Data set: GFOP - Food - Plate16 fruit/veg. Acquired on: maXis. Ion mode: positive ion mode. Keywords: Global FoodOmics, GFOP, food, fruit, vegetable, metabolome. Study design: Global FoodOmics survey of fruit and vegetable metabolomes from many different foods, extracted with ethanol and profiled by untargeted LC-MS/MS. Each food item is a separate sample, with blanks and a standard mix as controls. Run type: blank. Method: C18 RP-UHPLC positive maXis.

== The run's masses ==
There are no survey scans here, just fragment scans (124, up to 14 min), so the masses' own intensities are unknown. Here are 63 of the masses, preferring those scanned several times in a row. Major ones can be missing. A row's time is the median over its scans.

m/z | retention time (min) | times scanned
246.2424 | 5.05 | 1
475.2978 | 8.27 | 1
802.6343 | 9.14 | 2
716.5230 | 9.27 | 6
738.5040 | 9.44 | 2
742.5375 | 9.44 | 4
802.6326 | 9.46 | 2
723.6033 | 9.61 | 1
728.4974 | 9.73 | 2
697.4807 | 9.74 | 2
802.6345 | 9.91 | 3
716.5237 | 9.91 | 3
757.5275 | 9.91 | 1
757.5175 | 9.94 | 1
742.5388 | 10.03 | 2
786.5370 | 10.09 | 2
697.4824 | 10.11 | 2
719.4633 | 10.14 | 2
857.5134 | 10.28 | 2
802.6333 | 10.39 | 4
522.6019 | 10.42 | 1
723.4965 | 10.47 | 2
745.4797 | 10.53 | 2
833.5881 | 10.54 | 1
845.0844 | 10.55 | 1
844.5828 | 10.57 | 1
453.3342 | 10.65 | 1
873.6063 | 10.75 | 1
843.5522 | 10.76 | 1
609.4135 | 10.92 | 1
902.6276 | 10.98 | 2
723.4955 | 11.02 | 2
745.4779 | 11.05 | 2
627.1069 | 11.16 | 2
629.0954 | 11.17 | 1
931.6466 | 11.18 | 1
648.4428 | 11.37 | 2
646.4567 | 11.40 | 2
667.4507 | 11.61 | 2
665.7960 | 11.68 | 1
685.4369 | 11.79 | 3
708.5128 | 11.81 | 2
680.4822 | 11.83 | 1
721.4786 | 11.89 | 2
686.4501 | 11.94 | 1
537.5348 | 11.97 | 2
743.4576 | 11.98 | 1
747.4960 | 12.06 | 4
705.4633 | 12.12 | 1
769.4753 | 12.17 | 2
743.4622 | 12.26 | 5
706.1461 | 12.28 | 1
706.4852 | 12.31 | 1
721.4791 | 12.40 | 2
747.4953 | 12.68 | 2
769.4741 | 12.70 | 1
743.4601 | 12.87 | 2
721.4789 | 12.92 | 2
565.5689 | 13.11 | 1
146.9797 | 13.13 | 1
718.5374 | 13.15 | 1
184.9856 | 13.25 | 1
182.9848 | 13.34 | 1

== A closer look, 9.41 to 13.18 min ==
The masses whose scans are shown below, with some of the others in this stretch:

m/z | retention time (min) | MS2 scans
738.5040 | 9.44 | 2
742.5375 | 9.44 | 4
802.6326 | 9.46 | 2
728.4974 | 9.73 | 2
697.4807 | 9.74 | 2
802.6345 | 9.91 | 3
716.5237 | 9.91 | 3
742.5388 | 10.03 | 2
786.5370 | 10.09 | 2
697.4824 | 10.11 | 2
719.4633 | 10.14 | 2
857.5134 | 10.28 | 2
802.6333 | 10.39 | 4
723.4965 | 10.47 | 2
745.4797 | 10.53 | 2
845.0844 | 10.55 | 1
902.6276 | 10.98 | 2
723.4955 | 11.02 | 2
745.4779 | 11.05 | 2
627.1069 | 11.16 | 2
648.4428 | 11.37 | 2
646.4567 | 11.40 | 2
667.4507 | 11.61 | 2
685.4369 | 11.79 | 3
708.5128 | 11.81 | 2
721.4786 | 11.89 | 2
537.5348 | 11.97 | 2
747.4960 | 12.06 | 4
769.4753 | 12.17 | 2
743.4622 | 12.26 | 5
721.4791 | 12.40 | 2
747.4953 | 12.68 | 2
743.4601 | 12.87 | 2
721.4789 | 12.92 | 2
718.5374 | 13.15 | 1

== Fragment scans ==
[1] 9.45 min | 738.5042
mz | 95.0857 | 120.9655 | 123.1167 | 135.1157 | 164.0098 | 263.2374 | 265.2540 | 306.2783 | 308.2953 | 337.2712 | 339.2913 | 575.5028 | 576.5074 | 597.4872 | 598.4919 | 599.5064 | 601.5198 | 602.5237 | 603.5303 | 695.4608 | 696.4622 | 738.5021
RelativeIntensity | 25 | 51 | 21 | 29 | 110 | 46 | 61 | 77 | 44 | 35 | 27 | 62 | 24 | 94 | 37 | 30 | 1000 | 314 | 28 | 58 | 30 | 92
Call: C39H74NNaO8P+; most likely C39H74NO8P as [M+Na]+. No structure assigned. (p = 0.85). Likely class: Glycerophospholipids.
Assigned peaks: 263.2374 = C18H31O+; 306.2783 = C20H36NO+; 308.2953 = C20H38NO+; 695.4608 = C37H69NaO8P+ loss of C2H5N; 738.5021 = C39H74NNaO8P+ precursor

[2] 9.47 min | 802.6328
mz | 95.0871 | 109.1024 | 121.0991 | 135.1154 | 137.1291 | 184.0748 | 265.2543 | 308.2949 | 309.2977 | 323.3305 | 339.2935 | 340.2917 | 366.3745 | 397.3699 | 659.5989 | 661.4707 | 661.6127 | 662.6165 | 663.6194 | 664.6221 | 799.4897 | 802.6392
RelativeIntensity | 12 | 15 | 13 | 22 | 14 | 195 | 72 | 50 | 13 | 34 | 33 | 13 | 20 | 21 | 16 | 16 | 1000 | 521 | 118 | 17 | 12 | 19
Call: Composition C45H89NO8P+; not identified further. (p = 0.99). Likely class: Glycerophospholipids.
Assigned peaks: 184.0748 = C12H10NO+; 308.2949 = C20H38NO+; 661.6127 = C43H81O4+; 802.6392 = C45H89NO8P+ precursor

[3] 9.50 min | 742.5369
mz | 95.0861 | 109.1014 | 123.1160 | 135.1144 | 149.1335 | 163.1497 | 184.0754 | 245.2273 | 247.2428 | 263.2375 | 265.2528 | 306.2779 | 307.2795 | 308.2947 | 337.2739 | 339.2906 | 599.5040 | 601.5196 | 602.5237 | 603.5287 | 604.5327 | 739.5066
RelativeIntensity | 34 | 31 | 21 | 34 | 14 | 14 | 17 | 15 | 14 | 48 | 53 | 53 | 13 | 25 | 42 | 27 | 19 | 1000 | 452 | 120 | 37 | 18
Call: Fragments are those of a phosphatidylethanolamine. Mass fits PE 36:3, C41H76NO8P, as [M+H]+.
Assigned peaks: 263.2375 = C18H31O+; 265.2528 = C18H33O+; 306.2779 = C20H36NO+; 337.2739 = C21H37O3+; 601.5196 = C39H69O4+

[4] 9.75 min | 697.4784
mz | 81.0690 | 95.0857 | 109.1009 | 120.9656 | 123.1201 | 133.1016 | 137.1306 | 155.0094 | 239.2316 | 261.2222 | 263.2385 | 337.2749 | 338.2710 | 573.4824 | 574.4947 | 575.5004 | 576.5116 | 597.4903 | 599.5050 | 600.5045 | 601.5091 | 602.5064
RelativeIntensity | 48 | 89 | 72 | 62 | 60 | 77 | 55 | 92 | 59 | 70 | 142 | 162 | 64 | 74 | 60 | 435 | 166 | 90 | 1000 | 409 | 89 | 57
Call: Tentatively the lipid PA 36:4 (C39H69O8P, [M+H]+). (p = 0.58).
Assigned peaks: 81.0690 = C6H9+; 95.0857 = C7H11+; 109.1009 = C8H13+; 133.1016 = C10H13+; 155.0094 = C3H8O5P+; 261.2222 = C18H29O+; 337.2749 = C21H37O3+; 575.5004 = C37H67O4+; 576.5116 = C37H68O4+•; 597.4903 = C39H65O4+; 599.5050 = C39H67O4+ loss of H3PO4

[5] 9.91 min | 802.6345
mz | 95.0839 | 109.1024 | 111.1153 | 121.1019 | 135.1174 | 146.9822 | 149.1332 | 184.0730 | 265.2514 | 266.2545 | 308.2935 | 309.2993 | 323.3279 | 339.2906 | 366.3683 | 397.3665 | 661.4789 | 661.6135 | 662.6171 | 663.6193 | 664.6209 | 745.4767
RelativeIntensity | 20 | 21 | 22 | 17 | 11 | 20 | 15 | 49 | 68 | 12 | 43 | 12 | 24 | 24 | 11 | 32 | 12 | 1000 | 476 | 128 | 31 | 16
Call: C45H89NO8P+; most likely C45H88NO8P as [M+H]+. No structure assigned. (p = 0.96). Likely class: Glycerophospholipids.
Assigned peaks: 184.0730 = C5H15NO4P+; 265.2514 = C18H33O+; 308.2935 = C20H38NO+; 661.6135 = C43H81O4+

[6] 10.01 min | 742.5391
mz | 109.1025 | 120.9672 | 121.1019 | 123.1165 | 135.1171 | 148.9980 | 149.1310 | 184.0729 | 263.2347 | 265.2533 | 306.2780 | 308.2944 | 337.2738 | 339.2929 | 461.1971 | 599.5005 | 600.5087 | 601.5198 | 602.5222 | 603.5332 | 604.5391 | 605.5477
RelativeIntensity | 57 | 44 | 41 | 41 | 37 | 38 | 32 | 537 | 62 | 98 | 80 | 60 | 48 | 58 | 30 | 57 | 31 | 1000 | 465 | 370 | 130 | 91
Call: Composition C41H77NO8P+; not identified further. (p = 0.99). Likely class: Glycerophospholipids.
Assigned peaks: 121.1019 = C9H13+; 123.1165 = C9H15+; 184.0729 = C5H15NO4P+; 265.2533 = C18H33O+; 306.2780 = C20H36NO+; 308.2944 = C20H38NO+; 337.2738 = C21H37O3+; 599.5005 = C39H67O4+; 601.5198 = C39H69O4+; 603.5332 = C39H71O4+; 605.5477 = C39H73O4+

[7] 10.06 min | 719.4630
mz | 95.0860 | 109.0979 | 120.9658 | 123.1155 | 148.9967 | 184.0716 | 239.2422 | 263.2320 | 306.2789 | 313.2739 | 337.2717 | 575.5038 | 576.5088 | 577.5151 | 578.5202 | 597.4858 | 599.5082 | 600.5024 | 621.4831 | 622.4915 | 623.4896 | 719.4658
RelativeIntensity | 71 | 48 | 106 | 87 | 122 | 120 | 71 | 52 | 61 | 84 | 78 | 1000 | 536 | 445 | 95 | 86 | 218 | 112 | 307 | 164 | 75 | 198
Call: Ion formula probably C39H69NaO8P+. (p = 0.64).
Assigned peaks: 95.0860 = C7H11+; 148.9967 = C2H7NaO4P+; 313.2739 = C19H37O3+; 597.4858 = C37H66NaO4+; 621.4831 = C39H66NaO4+ loss of H3PO4; 622.4915 = C39H67NaO4+•; 719.4658 = C39H69NaO8P+ precursor

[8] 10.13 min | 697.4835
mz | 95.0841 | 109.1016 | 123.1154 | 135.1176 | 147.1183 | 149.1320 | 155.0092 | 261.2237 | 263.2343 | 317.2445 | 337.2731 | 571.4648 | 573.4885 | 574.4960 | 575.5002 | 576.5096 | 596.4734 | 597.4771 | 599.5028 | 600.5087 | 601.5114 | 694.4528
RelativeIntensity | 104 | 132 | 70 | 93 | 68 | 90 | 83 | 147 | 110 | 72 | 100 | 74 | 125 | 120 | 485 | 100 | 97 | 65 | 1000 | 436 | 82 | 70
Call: Tentatively the lipid PA 36:4 (C39H69O8P, [M+H]+). (p = 0.63).
Assigned peaks: 109.1016 = C8H13+; 135.1176 = C10H15+; 149.1320 = C11H17+; 337.2731 = C21H37O3+; 573.4885 = C37H65O4+; 574.4960 = C37H66O4+•; 575.5002 = C37H67O4+; 576.5096 = C37H68O4+•; 599.5028 = C39H67O4+ loss of H3PO4

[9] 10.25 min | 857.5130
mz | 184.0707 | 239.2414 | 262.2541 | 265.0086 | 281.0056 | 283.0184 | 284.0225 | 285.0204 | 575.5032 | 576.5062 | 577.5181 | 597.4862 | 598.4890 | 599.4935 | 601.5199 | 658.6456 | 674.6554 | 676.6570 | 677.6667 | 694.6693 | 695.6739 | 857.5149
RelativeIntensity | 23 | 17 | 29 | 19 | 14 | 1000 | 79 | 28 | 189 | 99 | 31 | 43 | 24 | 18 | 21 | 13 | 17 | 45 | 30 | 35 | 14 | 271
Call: C43H79NaO13P+; most likely C43H79O13P as [M+Na]+. No structure assigned. (p = 0.97). Likely class: Glycerophospholipids.
Assigned peaks: 283.0184 = C6H13NaO9P+; 857.5149 = C43H79NaO13P+ precursor

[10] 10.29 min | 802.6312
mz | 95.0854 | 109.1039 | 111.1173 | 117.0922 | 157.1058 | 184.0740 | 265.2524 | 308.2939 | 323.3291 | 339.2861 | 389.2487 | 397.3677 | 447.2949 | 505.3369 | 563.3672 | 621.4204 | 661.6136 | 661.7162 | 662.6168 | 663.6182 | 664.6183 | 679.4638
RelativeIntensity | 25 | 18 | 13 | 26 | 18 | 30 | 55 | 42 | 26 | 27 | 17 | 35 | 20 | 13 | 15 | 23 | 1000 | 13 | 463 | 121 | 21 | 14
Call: Lipid: PE 40:1 (C45H88NO8P, [M+H]+). Only the total of carbons and double bonds is known.
Assigned peaks: 265.2524 = C18H33O+; 308.2939 = C20H38NO+; 661.6136 = C43H81O4+

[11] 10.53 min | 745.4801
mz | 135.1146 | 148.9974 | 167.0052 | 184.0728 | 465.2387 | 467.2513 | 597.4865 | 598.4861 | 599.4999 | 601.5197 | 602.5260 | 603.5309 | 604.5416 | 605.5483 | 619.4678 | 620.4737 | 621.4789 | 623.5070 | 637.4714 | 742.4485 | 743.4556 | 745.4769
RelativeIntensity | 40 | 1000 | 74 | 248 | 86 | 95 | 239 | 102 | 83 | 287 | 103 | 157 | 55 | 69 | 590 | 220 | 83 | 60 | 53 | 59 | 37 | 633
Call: C41H71NaO8P+; most likely C41H71O8P as [M+Na]+. No structure assigned. (p = 0.92). Likely class: Glycerophospholipids.
Assigned peaks: 148.9974 = C2H7NaO4P+; 467.2513 = C23H41NaO6P+; 601.5197 = C39H69O4+; 603.5309 = C39H71O4+; 637.4714 = C39H67NaO3P+; 745.4769 = C41H71NaO8P+ precursor

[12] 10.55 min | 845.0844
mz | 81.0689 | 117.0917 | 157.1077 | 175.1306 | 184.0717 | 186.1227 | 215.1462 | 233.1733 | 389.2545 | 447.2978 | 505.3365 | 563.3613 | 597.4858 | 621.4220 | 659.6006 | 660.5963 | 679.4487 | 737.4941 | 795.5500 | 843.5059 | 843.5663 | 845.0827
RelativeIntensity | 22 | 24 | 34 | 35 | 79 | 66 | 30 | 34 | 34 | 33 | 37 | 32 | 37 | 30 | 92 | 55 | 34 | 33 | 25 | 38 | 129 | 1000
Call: Fragments with one fitting formula: 157.1077 C6H13N4O+, 117.0917 C6H13O2+. Formula: undetermined. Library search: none.

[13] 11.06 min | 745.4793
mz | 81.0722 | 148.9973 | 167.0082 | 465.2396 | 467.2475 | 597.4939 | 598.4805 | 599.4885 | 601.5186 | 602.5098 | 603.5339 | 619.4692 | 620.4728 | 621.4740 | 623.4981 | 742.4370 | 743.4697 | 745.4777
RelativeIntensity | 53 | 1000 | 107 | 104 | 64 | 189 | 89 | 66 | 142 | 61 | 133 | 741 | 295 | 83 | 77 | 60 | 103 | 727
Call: C41H71NaO8P+; most likely C41H71O8P as [M+Na]+. No structure assigned. (p = 0.93). Likely class: Glycerophospholipids.
Assigned peaks: 148.9973 = C2H7NaO4P+; 167.0082 = C2H9NaO5P+; 603.5339 = C39H71O4+; 623.4981 = C39H68NaO4+; 745.4777 = C41H71NaO8P+ precursor

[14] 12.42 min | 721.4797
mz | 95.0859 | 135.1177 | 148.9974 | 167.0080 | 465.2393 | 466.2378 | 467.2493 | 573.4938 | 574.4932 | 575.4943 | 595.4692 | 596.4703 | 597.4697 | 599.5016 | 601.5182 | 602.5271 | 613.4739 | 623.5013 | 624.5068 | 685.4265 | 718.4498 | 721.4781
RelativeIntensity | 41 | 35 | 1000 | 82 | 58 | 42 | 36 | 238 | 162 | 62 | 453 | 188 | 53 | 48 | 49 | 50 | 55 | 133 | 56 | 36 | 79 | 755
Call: C39H71NaO8P+; most likely C39H71O8P as [M+Na]+. No structure assigned. (p = 0.95). Likely class: Glycerophospholipids.
Assigned peaks: 95.0859 = C7H11+; 148.9974 = C2H7NaO4P+; 167.0080 = C2H9NaO5P+; 465.2393 = C23H39NaO6P+; 599.5016 = C37H68NaO4+; 601.5182 = C37H70NaO4+; 613.4739 = C37H67NaO3P+; 623.5013 = C39H68NaO4+ loss of H3PO4; 721.4781 = C39H71NaO8P+ precursor

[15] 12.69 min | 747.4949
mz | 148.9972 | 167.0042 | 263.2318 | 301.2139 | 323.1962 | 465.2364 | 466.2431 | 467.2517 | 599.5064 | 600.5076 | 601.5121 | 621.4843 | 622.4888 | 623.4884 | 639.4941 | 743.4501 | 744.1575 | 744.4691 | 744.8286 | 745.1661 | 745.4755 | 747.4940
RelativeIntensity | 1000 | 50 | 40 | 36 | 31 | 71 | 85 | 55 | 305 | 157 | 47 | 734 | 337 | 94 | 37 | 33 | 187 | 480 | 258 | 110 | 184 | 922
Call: C41H73NaO8P+; most likely C41H73O8P as [M+Na]+. No structure assigned. (p = 0.94). Likely class: Glycerophospholipids.
Assigned peaks: 148.9972 = C2H7NaO4P+; 465.2364 = C23H39NaO6P+; 467.2517 = C23H41NaO6P+; 747.4940 = C41H73NaO8P+ precursor
Chance of each structure for C41H73O8P [M+Na]+: CCC=CCC=CCC=CCCCCCCCC(=O)OC(COC(=O)CCCCCCCC=CCCCCCCCC)COP(=O)(O)OCC 0.24; CCCC=CCC=CCCCCCCCC(=O)OCC(COP(=O)(O)OCC)OC(=O)CCCCCCCCCC=CCC=CCCCCC 0.07; none of these 0.69

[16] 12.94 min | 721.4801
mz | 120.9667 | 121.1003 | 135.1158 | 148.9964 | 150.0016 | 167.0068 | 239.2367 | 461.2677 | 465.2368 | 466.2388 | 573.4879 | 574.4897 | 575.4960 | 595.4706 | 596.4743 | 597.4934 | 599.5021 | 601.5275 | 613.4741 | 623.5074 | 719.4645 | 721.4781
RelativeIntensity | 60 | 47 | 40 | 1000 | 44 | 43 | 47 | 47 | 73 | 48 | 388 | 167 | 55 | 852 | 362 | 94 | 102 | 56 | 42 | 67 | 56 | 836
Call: C39H71NaO8P+; most likely C39H71O8P as [M+Na]+. No structure assigned. (p = 0.97). Likely class: Glycerophospholipids.
Assigned peaks: 121.1003 = C9H13+; 135.1158 = C10H15+; 148.9964 = C2H7NaO4P+; 239.2367 = C16H31O+; 461.2677 = C23H42O7P+; 465.2368 = C23H39NaO6P+; 599.5021 = C37H68NaO4+; 613.4741 = C37H67NaO3P+; 721.4781 = C39H71NaO8P+ precursor

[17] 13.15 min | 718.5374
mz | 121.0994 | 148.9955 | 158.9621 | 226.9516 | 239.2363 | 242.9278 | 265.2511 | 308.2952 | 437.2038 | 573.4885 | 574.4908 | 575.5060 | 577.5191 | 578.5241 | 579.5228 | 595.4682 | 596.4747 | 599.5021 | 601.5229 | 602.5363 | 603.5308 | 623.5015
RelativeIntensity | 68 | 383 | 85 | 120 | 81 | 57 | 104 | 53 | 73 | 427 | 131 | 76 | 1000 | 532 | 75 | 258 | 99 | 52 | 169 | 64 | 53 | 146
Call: Lipid: PE 34:1 (C39H76NO8P, [M+H]+).
Assigned peaks: 239.2363 = C16H31O+; 265.2511 = C18H33O+; 308.2952 = C20H38NO+; 573.4885 = C37H65O4+; 575.5060 = C37H67O4+; 577.5191 = C37H69O4+; 578.5241 = C33H73NO4P+; 595.4682 = C32H68O7P+; 623.5015 = C34H72O7P+ loss of C5H5NO

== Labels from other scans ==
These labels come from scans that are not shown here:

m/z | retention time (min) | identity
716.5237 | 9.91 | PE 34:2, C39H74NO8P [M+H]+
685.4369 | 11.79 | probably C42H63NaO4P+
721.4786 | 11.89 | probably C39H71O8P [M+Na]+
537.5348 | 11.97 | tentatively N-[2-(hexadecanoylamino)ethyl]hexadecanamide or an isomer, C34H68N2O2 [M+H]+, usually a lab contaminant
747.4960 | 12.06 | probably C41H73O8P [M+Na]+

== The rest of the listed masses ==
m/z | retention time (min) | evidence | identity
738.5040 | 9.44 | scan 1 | probably C39H74NO8P [M+Na]+
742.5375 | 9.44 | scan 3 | PE 36:3, C41H76NO8P [M+H]+
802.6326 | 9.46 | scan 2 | C45H89NO8P+
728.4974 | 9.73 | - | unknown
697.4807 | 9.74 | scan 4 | tentatively PA 36:4, C39H69O8P [M+H]+
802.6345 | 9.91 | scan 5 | probably C45H88NO8P [M+H]+
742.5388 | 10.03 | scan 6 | C41H77NO8P+
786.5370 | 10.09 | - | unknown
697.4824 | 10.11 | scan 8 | tentatively PA 36:4, C39H69O8P [M+H]+
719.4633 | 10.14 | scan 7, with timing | probably [M+Na]+ of the molecule that gives 697.4824 (tentatively PA 36:4)
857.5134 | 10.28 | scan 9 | probably C43H79O13P [M+Na]+
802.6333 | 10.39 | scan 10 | PE 40:1, C45H88NO8P [M+H]+
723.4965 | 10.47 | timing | probably [M+H]+ of the molecule that gives 745.4797 (C41H71O8P)
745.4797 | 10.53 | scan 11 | probably C41H71O8P [M+Na]+
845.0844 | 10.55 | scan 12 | unknown
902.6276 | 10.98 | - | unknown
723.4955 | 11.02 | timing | probably [M+H]+ of the molecule that gives 745.4779 (C41H71O8P)
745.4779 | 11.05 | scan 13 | probably C41H71O8P [M+Na]+
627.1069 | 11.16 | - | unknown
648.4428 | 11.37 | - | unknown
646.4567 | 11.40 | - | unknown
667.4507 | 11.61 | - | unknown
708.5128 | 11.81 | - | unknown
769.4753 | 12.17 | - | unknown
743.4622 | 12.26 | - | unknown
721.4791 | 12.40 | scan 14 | probably C39H71O8P [M+Na]+
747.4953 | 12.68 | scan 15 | probably C41H73O8P [M+Na]+
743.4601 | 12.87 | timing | probably [M+2Na-H]+ of the molecule that gives 721.4789 (C39H71O8P)
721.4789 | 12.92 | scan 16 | probably C39H71O8P [M+Na]+
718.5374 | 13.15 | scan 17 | PE 34:1, C39H76NO8P [M+H]+

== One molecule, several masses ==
- At 10.11 min, 2 masses probably come from one molecule, tentatively PA 36:4 (C39H69O8P): 697.4824 [M+H]+ and 719.4633 [M+Na]+.
- At 10.53 min, 2 masses probably come from one molecule, C41H71O8P: 745.4797 [M+Na]+ and 723.4965 [M+H]+.
- At 11.05 min, 2 masses probably come from one molecule, C41H71O8P: 745.4779 [M+Na]+ and 723.4955 [M+H]+.
- At 12.92 min, 2 masses probably come from one molecule, C39H71O8P: 721.4789 [M+Na]+ and 743.4601 [M+2Na-H]+.